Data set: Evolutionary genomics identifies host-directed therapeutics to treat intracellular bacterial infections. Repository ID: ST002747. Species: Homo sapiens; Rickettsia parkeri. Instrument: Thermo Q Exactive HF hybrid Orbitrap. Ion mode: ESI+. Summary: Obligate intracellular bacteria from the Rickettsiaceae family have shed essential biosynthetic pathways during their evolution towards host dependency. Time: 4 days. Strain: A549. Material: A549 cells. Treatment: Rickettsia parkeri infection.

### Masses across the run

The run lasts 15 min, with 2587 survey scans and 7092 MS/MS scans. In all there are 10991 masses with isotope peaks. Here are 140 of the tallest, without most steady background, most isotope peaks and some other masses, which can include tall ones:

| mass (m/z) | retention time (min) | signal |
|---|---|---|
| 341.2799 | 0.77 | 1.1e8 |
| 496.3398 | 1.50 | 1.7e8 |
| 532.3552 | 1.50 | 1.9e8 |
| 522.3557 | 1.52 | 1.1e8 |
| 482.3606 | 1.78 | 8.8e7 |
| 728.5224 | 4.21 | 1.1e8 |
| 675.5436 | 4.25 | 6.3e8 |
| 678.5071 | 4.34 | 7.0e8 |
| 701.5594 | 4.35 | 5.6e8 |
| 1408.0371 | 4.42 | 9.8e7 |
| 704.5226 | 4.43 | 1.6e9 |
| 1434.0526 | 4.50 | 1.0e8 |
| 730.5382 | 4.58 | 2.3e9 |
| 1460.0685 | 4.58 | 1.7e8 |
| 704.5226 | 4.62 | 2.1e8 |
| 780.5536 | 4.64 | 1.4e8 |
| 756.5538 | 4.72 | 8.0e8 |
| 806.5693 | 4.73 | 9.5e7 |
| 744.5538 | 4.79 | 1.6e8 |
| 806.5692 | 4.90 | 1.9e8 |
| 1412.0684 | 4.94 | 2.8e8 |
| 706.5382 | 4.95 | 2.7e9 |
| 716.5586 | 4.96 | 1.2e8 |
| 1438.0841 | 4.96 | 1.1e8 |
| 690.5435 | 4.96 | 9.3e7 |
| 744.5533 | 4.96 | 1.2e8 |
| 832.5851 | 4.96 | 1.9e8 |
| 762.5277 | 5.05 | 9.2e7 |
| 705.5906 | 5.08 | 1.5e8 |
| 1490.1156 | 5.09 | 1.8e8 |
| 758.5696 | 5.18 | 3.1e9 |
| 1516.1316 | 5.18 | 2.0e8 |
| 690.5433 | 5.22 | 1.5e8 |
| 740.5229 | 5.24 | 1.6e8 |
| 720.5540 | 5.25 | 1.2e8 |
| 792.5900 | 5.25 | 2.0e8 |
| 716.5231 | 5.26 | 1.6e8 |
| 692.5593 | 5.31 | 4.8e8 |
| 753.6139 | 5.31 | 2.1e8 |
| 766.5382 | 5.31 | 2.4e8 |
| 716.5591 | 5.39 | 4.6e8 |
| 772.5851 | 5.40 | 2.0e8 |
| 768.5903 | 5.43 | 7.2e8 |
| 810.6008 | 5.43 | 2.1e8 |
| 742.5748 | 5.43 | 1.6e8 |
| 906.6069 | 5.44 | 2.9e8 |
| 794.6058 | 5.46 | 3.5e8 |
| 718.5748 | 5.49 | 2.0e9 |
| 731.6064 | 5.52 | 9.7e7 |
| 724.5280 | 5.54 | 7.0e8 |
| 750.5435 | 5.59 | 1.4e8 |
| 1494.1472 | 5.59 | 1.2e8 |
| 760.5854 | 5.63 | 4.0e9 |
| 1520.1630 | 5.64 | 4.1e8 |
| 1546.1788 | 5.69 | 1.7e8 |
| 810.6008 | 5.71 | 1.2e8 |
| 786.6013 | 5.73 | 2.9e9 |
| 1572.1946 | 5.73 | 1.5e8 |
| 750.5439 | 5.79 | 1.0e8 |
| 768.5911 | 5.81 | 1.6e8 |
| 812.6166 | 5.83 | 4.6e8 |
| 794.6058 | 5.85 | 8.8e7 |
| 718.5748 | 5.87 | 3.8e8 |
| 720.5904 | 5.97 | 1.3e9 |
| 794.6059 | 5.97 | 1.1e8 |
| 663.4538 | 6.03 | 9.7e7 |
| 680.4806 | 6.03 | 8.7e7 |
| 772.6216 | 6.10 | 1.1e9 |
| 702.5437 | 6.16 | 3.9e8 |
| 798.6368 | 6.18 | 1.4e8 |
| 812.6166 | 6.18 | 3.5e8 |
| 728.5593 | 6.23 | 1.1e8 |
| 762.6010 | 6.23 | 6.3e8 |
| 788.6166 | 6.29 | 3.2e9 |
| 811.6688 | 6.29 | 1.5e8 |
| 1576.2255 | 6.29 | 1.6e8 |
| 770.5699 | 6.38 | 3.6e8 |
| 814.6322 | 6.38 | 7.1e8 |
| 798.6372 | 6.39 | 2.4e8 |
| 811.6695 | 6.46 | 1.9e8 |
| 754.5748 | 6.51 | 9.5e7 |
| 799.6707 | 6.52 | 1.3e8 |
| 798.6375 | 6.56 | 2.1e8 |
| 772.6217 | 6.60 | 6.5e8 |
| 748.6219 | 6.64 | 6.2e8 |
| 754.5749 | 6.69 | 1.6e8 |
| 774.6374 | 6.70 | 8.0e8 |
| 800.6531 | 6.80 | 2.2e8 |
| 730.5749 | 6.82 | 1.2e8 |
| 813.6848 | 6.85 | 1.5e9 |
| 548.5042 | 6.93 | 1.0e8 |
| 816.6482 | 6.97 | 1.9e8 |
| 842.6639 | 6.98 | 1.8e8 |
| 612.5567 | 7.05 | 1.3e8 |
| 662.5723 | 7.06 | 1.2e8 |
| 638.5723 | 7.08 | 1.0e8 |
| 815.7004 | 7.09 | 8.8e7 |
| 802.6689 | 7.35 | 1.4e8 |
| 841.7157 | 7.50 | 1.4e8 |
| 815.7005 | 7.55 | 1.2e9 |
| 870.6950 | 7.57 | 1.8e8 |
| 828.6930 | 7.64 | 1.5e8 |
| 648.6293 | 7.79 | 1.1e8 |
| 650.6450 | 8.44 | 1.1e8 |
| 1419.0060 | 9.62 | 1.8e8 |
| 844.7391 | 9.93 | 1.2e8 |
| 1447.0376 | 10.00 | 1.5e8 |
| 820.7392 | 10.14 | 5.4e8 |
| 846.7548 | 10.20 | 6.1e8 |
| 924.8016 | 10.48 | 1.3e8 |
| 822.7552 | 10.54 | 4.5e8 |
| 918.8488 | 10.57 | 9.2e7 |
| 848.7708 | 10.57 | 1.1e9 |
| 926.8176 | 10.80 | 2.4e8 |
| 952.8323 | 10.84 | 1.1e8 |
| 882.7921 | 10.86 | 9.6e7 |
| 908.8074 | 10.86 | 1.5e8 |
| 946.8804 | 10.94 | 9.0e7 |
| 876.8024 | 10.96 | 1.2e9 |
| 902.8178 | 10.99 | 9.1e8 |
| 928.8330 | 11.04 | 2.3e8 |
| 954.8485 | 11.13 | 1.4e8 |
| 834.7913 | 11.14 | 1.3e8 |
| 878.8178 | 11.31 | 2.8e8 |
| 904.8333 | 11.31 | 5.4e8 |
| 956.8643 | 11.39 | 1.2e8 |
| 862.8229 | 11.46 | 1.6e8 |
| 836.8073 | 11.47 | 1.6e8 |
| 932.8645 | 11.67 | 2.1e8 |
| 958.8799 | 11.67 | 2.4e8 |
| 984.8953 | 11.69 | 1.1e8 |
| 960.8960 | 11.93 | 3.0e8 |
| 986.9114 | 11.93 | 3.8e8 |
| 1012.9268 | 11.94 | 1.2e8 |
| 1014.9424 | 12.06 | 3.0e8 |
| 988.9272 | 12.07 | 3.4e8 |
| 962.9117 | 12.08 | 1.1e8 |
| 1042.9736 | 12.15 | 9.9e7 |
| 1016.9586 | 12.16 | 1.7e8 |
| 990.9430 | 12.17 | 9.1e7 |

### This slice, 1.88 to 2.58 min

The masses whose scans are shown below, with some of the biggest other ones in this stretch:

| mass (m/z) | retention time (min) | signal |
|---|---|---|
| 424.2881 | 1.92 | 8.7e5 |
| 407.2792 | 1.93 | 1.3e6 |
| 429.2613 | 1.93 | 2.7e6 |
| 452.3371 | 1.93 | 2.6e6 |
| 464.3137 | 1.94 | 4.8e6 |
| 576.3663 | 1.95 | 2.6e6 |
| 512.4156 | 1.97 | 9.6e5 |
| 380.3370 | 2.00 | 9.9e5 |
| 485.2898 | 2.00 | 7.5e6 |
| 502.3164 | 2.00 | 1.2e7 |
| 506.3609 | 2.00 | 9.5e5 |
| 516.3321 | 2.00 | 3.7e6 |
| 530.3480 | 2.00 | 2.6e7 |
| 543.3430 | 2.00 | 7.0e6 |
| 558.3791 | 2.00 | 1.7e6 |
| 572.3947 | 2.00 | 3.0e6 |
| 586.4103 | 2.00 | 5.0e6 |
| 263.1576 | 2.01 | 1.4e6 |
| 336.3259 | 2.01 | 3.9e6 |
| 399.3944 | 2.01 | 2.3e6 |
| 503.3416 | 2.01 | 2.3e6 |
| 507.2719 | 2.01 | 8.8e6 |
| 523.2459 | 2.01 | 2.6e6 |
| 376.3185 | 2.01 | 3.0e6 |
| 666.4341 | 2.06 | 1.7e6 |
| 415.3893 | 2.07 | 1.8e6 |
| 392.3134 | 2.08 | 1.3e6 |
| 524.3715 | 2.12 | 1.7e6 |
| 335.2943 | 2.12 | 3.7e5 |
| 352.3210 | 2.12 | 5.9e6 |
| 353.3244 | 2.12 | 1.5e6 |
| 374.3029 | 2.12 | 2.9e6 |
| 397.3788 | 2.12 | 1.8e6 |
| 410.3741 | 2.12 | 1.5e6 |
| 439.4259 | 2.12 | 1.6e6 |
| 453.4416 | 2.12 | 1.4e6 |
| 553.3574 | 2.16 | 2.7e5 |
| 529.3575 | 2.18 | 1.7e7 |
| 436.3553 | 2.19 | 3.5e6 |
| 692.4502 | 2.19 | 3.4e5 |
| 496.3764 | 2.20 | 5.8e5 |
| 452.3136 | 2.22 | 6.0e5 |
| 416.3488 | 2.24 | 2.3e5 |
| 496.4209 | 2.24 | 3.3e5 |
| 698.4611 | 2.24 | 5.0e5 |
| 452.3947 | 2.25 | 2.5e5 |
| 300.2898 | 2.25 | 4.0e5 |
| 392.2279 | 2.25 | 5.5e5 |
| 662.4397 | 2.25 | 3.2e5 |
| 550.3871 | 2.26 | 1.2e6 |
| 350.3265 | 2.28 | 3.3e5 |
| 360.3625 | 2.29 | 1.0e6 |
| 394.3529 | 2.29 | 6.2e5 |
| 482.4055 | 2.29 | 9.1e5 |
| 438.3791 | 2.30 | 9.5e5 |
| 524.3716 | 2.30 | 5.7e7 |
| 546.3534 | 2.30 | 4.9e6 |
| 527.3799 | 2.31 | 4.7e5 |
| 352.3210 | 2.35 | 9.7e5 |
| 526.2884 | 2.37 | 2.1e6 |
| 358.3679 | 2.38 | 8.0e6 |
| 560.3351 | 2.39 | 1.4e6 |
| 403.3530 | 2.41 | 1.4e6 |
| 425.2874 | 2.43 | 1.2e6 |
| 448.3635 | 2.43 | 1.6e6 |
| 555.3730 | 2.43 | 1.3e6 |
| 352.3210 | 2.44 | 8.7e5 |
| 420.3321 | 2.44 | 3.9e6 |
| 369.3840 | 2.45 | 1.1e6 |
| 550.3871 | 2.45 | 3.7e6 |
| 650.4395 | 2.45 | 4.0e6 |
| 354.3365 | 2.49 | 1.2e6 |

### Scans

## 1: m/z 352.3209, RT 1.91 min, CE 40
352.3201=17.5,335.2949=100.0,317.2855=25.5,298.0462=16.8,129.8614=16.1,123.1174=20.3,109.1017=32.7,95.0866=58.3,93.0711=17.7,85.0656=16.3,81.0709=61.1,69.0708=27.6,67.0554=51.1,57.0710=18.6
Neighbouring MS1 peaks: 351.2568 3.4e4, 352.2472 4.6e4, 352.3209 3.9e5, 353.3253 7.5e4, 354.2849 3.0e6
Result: Ion formula C22H42NO2+; adduct and structure open. Estimated probability 1.00.
Annotated peaks:
  m/z 352.3201 C22H42NO2+ (precursor)
  m/z 317.2855 C22H37O+ loss of H2O + NH3
  m/z 123.1174 C9H15+
  m/z 109.1017 C8H13+
  m/z 95.0866 C7H11+
  m/z 93.0711 C7H9+
  m/z 85.0656 C5H9O+
  m/z 81.0709 C6H9+
  m/z 69.0708 C5H9+
  m/z 67.0554 C5H7+
  m/z 57.0710 C4H9+

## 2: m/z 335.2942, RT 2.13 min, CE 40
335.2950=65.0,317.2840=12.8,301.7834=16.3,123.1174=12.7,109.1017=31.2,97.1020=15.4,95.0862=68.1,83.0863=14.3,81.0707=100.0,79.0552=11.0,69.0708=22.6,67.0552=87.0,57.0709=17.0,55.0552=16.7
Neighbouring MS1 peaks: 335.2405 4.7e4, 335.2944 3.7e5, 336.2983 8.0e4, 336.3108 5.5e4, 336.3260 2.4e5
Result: This mass peaks at the same time as that of scan 1, and the two masses fit one molecule, C22H41NO2, as [M+H]+ there and [M+H-NH3]+ here. That would make the ion C22H39O2+.
Annotated peaks:
  m/z 335.2950 C22H39O2+ (precursor)
  m/z 123.1174 C9H15+
  m/z 109.1017 C8H13+
  m/z 97.1020 C7H13+
  m/z 95.0862 C7H11+
  m/z 83.0863 C6H11+
  m/z 81.0707 C6H9+
  m/z 79.0552 C6H7+
  m/z 69.0708 C5H9+
  m/z 67.0552 C5H7+
  m/z 57.0709 C4H9+
  m/z 55.0552 C4H7+

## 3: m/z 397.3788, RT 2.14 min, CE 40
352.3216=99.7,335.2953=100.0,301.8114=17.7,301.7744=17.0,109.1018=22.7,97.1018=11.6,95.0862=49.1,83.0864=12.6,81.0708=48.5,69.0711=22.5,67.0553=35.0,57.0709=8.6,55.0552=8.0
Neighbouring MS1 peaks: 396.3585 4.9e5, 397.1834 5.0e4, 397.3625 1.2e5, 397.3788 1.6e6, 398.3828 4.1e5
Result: Tentative composition C24H49N2O2+.

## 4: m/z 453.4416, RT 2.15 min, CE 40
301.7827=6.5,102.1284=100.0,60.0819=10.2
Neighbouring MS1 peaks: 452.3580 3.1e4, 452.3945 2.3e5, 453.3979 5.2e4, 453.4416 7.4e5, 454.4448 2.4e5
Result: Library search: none. Ranked ion formulas (unconfirmed): C28H57N2O2+ 0.26. Small ions: 102.1284 C6H16N+.

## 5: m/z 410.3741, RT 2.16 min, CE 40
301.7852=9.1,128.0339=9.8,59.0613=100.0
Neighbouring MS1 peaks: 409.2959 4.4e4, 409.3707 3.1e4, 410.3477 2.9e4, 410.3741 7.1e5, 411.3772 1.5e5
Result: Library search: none. Ranked ion formulas (unconfirmed): C24H48N3O2+ 0.18. Small ions: 59.0613 C2H7N2+.

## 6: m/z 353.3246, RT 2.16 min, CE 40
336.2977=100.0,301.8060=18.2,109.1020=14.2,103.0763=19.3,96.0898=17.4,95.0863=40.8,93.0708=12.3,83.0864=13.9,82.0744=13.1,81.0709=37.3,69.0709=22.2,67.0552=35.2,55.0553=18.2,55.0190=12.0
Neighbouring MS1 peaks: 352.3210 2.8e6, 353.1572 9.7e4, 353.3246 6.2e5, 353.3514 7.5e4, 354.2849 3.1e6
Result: Ion formula C22H42NO2+; adduct and structure open. The selected precursor is its M+1 isotope peak. Estimated probability 0.97.

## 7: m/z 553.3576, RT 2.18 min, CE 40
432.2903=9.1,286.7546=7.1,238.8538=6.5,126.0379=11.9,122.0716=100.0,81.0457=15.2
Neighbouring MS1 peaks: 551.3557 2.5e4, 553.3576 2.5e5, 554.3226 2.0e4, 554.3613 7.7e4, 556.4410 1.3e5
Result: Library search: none. No confident formula. Small ions: 122.0716 C6H8N3+, 81.0457 C4H5N2+.

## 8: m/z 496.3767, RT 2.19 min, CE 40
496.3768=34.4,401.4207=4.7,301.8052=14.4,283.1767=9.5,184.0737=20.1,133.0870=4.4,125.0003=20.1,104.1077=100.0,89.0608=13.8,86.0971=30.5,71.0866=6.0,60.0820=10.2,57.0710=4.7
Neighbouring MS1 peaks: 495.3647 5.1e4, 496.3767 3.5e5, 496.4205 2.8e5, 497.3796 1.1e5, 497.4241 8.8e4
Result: A weak lead: LPC O-17:0, C25H54NO6P, [M+H]+. Estimated probability 0.65. The spectrum may be mixed.
Annotated peaks:
  m/z 496.3768 C25H55NO6P+ (precursor)
  m/z 184.0737 C5H15NO4P+
  m/z 125.0003 C2H6O4P+
  m/z 104.1077 C5H14NO+
  m/z 86.0971 C5H12N+
  m/z 71.0866 C5H11+
  m/z 60.0820 C3H10N+
  m/z 57.0710 C4H9+

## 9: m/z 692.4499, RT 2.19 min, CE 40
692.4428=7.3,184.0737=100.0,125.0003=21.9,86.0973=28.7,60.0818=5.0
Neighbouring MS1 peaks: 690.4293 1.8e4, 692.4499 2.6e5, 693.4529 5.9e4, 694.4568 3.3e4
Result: Tentative composition C35H67NO10P+.
Annotated peaks:
  m/z 184.0737 C5H15NO4P+
  m/z 125.0003 C2H6O4P+
  m/z 86.0973 C5H12N+
  m/z 60.0818 C3H10N+

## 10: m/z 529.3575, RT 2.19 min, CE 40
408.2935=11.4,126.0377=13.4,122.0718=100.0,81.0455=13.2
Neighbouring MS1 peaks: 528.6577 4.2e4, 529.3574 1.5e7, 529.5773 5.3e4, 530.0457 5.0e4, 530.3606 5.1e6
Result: Likely formula C30H49N4O2S ([M]+, ion C30H49N4O2S+). Estimated probability 0.86.
Annotated peaks:
  m/z 408.2935 C27H38NO2+
  m/z 126.0377 C6H8NS+
  m/z 122.0718 C6H8N3+
  m/z 81.0455 C4H5N2+
Possible structures for C30H49N4O2S [M]+ (probability):
  CCCCCCCCC=CCCCCCCCC(=O)OCCc1sc[n+](Cc2cnc(C)nc2N)c1C (in silico) 14%
  not listed 86%

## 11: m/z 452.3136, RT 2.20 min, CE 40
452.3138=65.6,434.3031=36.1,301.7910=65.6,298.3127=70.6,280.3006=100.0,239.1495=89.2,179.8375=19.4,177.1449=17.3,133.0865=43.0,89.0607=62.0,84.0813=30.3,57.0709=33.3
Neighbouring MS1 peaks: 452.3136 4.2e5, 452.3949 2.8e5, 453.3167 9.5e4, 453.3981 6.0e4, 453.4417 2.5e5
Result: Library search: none. No confident formula. Small ions: 133.0865 C6H13O3+, 89.0607 C4H9O2+, 84.0813 C5H10N+.

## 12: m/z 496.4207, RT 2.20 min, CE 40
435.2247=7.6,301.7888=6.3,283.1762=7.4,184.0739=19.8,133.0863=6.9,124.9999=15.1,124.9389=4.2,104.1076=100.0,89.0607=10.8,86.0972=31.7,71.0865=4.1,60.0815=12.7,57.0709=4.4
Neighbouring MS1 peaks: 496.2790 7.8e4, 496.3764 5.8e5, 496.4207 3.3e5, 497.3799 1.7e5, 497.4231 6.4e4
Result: Tentative composition C26H58NO7+. This scan alone may not settle the call. Estimated probability 0.76. The spectrum may be mixed.
Annotated peaks:
  m/z 283.1762 C12H27O7+
  m/z 71.0865 C5H11+
  m/z 57.0709 C4H9+

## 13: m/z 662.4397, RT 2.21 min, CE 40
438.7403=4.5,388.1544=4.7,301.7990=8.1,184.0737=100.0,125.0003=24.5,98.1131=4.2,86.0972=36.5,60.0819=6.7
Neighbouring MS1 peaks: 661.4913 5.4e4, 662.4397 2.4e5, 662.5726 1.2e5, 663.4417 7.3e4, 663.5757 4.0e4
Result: Likely the lipid PS O-28:2 (C34H64NO9P, [M+H]+). Estimated probability 0.71.
Annotated peaks:
  m/z 184.0737 C5H15NO4P+
  m/z 125.0003 C2H6O4P+
  m/z 86.0972 C5H12N+
  m/z 60.0819 C3H10N+

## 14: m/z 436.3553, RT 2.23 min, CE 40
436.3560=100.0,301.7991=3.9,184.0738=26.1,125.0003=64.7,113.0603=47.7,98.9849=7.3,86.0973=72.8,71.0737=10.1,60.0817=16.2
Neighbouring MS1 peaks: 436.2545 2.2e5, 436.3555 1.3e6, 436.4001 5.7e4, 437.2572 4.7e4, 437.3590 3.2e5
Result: [M+H]+ of C23H50NO4P; a weak lead is 2-[hydroxy(octadecoxy)phosphoryl]oxyethyl-trimethylazanium, CCCCCCCCCCCCCCCCCCOP(=O)([O-])OCC[N+](C)(C)C or something close to it. Estimated probability 0.69. Likely class: Organonitrogen compounds.
Annotated peaks:
  m/z 436.3560 C23H51NO4P+ (precursor)
  m/z 184.0738 C5H15NO4P+
  m/z 125.0003 C2H6O4P+
  m/z 98.9849 H4O4P+
  m/z 86.0973 C5H12N+
  m/z 60.0817 C3H10N+

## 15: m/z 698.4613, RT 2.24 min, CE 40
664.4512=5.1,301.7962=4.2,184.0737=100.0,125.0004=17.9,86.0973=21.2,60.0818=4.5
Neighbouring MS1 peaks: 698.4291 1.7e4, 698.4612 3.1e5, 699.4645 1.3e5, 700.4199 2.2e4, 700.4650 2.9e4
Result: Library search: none. Ranked ion formulas (unconfirmed): C39H65NNaO8+ 0.10. Small ions: 86.0973 C5H12N+.

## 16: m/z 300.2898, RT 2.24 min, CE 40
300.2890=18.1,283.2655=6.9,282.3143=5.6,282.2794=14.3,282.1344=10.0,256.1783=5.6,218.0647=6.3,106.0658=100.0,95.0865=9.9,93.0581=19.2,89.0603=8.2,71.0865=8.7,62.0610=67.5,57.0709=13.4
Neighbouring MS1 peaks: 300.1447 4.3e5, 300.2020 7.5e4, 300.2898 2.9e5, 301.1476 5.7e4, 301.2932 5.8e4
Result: Ion formula C18H38NO2+; adduct and structure open. The spectrum may be mixed.

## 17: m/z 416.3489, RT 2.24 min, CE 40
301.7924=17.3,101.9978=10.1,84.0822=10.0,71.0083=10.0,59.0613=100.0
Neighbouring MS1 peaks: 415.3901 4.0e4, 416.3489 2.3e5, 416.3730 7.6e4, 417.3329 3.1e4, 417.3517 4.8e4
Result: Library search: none. Ranked ion formulas (unconfirmed): C22H46N3O4+ 0.47. Small ions: 59.0613 C2H7N2+.

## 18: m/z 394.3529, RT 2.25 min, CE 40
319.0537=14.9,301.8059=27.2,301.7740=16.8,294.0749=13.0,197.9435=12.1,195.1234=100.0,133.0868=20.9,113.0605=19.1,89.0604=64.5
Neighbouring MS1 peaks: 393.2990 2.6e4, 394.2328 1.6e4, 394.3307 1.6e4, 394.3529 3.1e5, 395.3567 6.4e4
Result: Likely formula C21H44O5 ([M+NH4]+, ion C21H48NO5+). Estimated probability 0.92. Likely class: Organooxygen compounds.
Annotated peaks:
  m/z 195.1234 C8H19O5+
  m/z 113.0605 C6H9O2+
Possible structures for C21H44O5 [M+NH4]+ (probability):
  2-[2-[2-(2-tridecoxyethoxy)ethoxy]ethoxy]ethanol, CCCCCCCCCCCCCOCCOCCOCCOCCO 13%
  2-[2-[2-(2-tridecan-7-yloxyethoxy)ethoxy]ethoxy]ethanol, CCCCCCC(CCCCCC)OCCOCCOCCOCCO 6%
  CCCCCCCCCCCC(C)OCCOCCOCCOCCO (in silico) 4%
  not listed 77%

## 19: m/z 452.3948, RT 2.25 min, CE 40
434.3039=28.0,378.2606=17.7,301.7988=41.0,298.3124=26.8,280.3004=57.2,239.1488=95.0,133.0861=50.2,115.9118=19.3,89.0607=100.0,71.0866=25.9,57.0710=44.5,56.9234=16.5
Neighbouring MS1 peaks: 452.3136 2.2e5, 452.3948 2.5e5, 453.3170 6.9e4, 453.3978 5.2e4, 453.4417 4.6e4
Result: [M+NH4]+ of C24H50O6; a weak lead is CCCCCCCCCCCCCCOCCOCCOCCOCCOCCO or something close to it. The spectrum may be mixed.

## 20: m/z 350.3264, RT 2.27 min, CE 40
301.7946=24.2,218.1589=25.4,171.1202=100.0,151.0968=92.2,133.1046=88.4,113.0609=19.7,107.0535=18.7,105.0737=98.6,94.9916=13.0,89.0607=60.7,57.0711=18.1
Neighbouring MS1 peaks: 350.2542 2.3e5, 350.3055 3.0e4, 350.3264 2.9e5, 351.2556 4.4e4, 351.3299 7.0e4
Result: Ion formula C19H44NO4+; adduct and structure open. This scan alone may not settle the call. Much of the strong signal is not assigned to this ion. The spectrum may be mixed.

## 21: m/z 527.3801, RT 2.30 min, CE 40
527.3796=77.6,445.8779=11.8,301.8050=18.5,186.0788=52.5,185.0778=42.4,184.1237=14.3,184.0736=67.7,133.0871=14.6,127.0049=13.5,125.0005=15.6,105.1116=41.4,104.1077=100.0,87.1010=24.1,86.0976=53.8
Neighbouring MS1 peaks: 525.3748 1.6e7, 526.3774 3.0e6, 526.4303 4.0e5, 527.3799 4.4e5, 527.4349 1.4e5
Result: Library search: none. No confident formula. Small ions: 133.0871 C6H13O3+, 104.1077 C5H14NO+.

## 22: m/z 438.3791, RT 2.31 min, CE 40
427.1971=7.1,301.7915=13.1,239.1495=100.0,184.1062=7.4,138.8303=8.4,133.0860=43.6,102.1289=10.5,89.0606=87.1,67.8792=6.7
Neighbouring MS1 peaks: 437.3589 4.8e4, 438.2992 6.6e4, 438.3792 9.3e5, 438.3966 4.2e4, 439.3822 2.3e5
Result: Likely formula C23H48O6 ([M+NH4]+, ion C23H52NO6+). Estimated probability 0.87. Likely class: Organooxygen compounds.
Possible structures for C23H48O6 [M+NH4]+ (probability):
  2-[2-[2-[2-(2-tridecoxyethoxy)ethoxy]ethoxy]ethoxy]ethanol, CCCCCCCCCCCCCOCCOCCOCCOCCOCCO 13%
  CCCCCCCCCCCC(C)OCCOCCOCCOCCOCCO (in silico) 8%
  CCCCCCCC(CCCCC)OCCOCCOCCOCCOCCO 3%
  not listed 76%

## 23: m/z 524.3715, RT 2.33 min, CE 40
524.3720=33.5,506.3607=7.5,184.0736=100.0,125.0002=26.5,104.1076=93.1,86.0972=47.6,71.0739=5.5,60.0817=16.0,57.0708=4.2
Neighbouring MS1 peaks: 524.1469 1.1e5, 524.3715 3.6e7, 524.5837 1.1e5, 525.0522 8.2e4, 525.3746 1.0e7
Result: [M+H]+ of LPC 18:0, C26H54NO7P (rule-based lipid annotation).
Annotated peaks:
  m/z 524.3720 C26H55NO7P+ (precursor)
  m/z 184.0736 C5H15NO4P+
  m/z 125.0002 C2H6O4P+
  m/z 104.1076 C5H14NO+
  m/z 86.0972 C5H12N+
  m/z 60.0817 C3H10N+
  m/z 57.0708 C4H9+

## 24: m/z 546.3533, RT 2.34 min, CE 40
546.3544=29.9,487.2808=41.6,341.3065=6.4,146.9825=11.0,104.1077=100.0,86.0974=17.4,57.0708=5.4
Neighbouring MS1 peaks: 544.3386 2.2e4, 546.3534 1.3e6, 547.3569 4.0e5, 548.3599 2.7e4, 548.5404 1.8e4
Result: Comes out with scan 23, and together they fit one molecule, C26H54NO7P, as [M+H]+ there and [M+Na]+ here. So this ion is probably C26H54NNaO7P+.
Annotated peaks:
  m/z 546.3544 C26H54NNaO7P+ (precursor)
  m/z 341.3065 C21H41O3+
  m/z 146.9825 C2H5NaO4P+
  m/z 104.1077 C5H14NO+
  m/z 86.0974 C5H12N+
  m/z 57.0708 C4H9+

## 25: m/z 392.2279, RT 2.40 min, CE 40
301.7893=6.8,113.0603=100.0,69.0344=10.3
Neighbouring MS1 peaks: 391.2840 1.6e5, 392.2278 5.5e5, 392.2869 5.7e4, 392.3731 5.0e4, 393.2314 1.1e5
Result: [M+NH4]+ of C18H30O8; a weak lead is C=C(C)C(=O)OCCOCCOCCOCCOCCOC(=O)C(=C)C or something close to it. Estimated probability 0.52.
Annotated peaks:
  m/z 113.0603 C6H9O2+
  m/z 69.0344 C4H5O+
Possible structures for C18H30O8 [M+NH4]+ (probability):
  C=C(C)C(=O)OCCOCCOCCOCCOCCOC(=O)C(=C)C 37%
  not listed 63%

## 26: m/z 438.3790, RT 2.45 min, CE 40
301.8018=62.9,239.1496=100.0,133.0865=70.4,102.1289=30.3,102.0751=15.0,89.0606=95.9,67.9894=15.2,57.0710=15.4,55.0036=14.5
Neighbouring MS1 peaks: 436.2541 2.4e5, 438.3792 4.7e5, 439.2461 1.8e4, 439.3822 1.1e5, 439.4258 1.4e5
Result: Tentative composition C23H52NO6+. Estimated probability 0.75. Likely class: Organooxygen compounds.
Annotated peaks:
  m/z 239.1496 C10H23O6+
  m/z 67.9894 C3O2+•
  m/z 57.0710 C4H9+

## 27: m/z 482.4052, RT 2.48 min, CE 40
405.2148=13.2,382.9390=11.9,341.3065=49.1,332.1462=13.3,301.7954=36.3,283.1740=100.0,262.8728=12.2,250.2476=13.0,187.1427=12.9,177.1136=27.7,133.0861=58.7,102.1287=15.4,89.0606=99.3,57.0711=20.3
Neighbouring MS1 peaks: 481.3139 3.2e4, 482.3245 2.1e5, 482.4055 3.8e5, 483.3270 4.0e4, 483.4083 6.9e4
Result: Ion formula C25H56NO7+; adduct and structure open. This scan alone may not settle the call.

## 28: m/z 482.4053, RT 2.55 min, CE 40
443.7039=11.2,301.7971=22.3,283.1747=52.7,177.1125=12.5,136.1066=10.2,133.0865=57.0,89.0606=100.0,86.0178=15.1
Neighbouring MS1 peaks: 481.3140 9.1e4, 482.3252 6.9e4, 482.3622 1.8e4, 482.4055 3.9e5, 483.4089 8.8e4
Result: Likely formula C25H52O7 ([M+NH4]+, ion C25H56NO7+). Estimated probability 0.91. Likely class: Organooxygen compounds. This scan alone may not settle the call.
Possible structures for C25H52O7 [M+NH4]+ (probability):
  CCCCCCCCCCCCCOCCOCCOCCOCCOCCOCCO 23%
  CCCCCCCCCCCC(C)OCCOCCOCCOCCOCCOCCO (in silico) 5%
  not listed 72%

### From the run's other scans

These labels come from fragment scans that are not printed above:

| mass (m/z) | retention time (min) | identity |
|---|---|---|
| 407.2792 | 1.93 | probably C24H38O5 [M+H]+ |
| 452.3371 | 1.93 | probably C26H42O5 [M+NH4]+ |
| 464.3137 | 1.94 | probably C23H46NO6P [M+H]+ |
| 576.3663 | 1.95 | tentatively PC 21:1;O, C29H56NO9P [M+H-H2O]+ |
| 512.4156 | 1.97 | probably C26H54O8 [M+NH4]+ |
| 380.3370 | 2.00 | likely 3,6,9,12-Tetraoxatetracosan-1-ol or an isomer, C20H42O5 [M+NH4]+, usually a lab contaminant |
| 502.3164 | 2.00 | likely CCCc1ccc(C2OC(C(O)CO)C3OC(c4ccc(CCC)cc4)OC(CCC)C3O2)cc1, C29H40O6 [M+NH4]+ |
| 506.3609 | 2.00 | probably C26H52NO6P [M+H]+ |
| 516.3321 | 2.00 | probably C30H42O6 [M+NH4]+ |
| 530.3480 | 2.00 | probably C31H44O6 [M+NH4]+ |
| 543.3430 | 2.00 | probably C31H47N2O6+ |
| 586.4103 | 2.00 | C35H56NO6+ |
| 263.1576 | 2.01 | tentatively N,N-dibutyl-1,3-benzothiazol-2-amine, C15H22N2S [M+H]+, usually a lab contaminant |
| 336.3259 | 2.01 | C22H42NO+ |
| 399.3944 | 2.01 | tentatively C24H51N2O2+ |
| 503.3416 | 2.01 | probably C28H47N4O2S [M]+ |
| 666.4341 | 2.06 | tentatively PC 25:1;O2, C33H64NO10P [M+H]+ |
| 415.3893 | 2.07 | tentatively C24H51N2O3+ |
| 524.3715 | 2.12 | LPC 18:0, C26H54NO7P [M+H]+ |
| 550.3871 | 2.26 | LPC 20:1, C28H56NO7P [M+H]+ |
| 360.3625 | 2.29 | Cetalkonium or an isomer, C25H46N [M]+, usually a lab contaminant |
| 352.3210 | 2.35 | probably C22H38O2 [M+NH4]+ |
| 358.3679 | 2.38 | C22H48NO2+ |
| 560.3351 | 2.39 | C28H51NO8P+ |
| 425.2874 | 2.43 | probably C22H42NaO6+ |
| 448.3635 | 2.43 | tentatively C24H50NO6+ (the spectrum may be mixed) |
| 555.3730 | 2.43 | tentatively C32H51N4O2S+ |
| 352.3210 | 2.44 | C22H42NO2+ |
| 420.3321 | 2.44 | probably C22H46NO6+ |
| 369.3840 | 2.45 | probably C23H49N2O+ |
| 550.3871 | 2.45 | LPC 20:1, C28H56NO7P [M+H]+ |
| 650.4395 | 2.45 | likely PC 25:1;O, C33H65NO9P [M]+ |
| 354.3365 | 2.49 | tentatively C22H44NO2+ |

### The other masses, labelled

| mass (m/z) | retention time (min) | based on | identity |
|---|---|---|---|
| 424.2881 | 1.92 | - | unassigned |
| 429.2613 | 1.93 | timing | probably [M+Na]+ of the molecule that gives 407.2792 (C24H38O5) |
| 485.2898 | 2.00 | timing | probably [M+H]+ of the molecule that gives 502.3164 (C29H40O6) |
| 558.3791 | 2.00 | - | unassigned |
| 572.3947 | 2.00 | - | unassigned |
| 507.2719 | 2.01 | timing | probably [M+Na]+ of the molecule that gives 502.3164 (C29H40O6) |
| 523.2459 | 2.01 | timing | probably [M+K]+ of the molecule that gives 502.3164 (C29H40O6) |
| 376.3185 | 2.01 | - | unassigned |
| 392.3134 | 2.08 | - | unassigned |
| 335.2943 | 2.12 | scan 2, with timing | probably [M+H-NH3]+ of the molecule that gives 352.3210 (C22H41NO2) |
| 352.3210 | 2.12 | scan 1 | C22H42NO2+, which with 374.3029 and 335.2943 fits [M+H]+ of C22H41NO2 |
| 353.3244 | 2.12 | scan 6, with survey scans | probably an isotope peak of 352.3210 |
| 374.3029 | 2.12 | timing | probably [M+Na]+ of the molecule that gives 352.3210 (C22H41NO2) |
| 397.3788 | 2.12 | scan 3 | tentatively C24H49N2O2+ |
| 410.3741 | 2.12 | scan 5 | unassigned |
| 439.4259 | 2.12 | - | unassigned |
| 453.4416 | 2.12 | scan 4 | unassigned |
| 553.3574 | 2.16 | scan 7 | unassigned |
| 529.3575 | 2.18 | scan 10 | probably C30H49N4O2S [M]+ |
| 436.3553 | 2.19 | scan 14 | tentatively 2-[hydroxy(octadecoxy)phosphoryl]oxyethyl-trimethylazanium or an isomer, C23H50NO4P [M+H]+, usually a lab contaminant |
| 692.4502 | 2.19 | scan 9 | tentatively C35H67NO10P+ |
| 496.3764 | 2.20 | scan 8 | tentatively LPC O-17:0, C25H54NO6P [M+H]+ (the spectrum may be mixed) |
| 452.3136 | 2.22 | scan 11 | unassigned |
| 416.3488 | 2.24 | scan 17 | unassigned |
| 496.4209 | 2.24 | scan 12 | tentatively C26H58NO7+ (the spectrum may be mixed) |
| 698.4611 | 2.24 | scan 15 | unassigned |
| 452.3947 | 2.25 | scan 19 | tentatively CCCCCCCCCCCCCCOCCOCCOCCOCCOCCO or an isomer, C24H50O6 [M+NH4]+ (the spectrum may be mixed), usually a lab contaminant |
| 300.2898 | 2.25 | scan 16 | probably C18H38NO2+ (the spectrum may be mixed) |
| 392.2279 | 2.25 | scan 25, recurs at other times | tentatively C=C(C)C(=O)OCCOCCOCCOCCOCCOC(=O)C(=C)C or an isomer, C18H30O8 [M+NH4]+, usually a lab contaminant (perhaps background, or a peak's tail) |
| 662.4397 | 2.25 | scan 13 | likely PS O-28:2, C34H64NO9P [M+H]+ |
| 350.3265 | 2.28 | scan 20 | probably C19H44NO4+ (the spectrum may be mixed) |
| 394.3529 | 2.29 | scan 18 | probably C21H44O5 [M+NH4]+ |
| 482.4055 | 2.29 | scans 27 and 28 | probably C25H52O7 [M+NH4]+ |
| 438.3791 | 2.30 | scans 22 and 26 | probably C23H48O6 [M+NH4]+ |
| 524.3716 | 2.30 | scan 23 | LPC 18:0, C26H54NO7P [M+H]+ |
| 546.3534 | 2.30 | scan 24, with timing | probably [M+Na]+ of the molecule that gives 524.3716 (LPC 18:0) |
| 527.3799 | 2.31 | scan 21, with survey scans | probably an isotope peak of 524.3716 |
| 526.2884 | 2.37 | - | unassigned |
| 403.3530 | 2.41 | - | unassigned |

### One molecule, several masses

- At 1.93 min, 2 masses probably come from one molecule, C24H38O5: 407.2792 [M+H]+ and 429.2613 [M+Na]+.
- At 2.00 min, 4 masses probably come from one molecule, likely CCCc1ccc(C2OC(C(O)CO)C3OC(c4ccc(CCC)cc4)OC(CCC)C3O2)cc1 (C29H40O6): 502.3164 [M+NH4]+, 485.2898 [M+H]+, 507.2719 [M+Na]+ and 523.2459 [M+K]+.
- At 2.12 min, 3 masses probably come from one molecule, C22H41NO2: 352.3210 [M+H]+, 374.3029 [M+Na]+ and 335.2943 [M+H-NH3]+.
- At 2.30 min, 2 masses probably come from one molecule, LPC 18:0 (C26H54NO7P): 524.3716 [M+H]+ and 546.3534 [M+Na]+.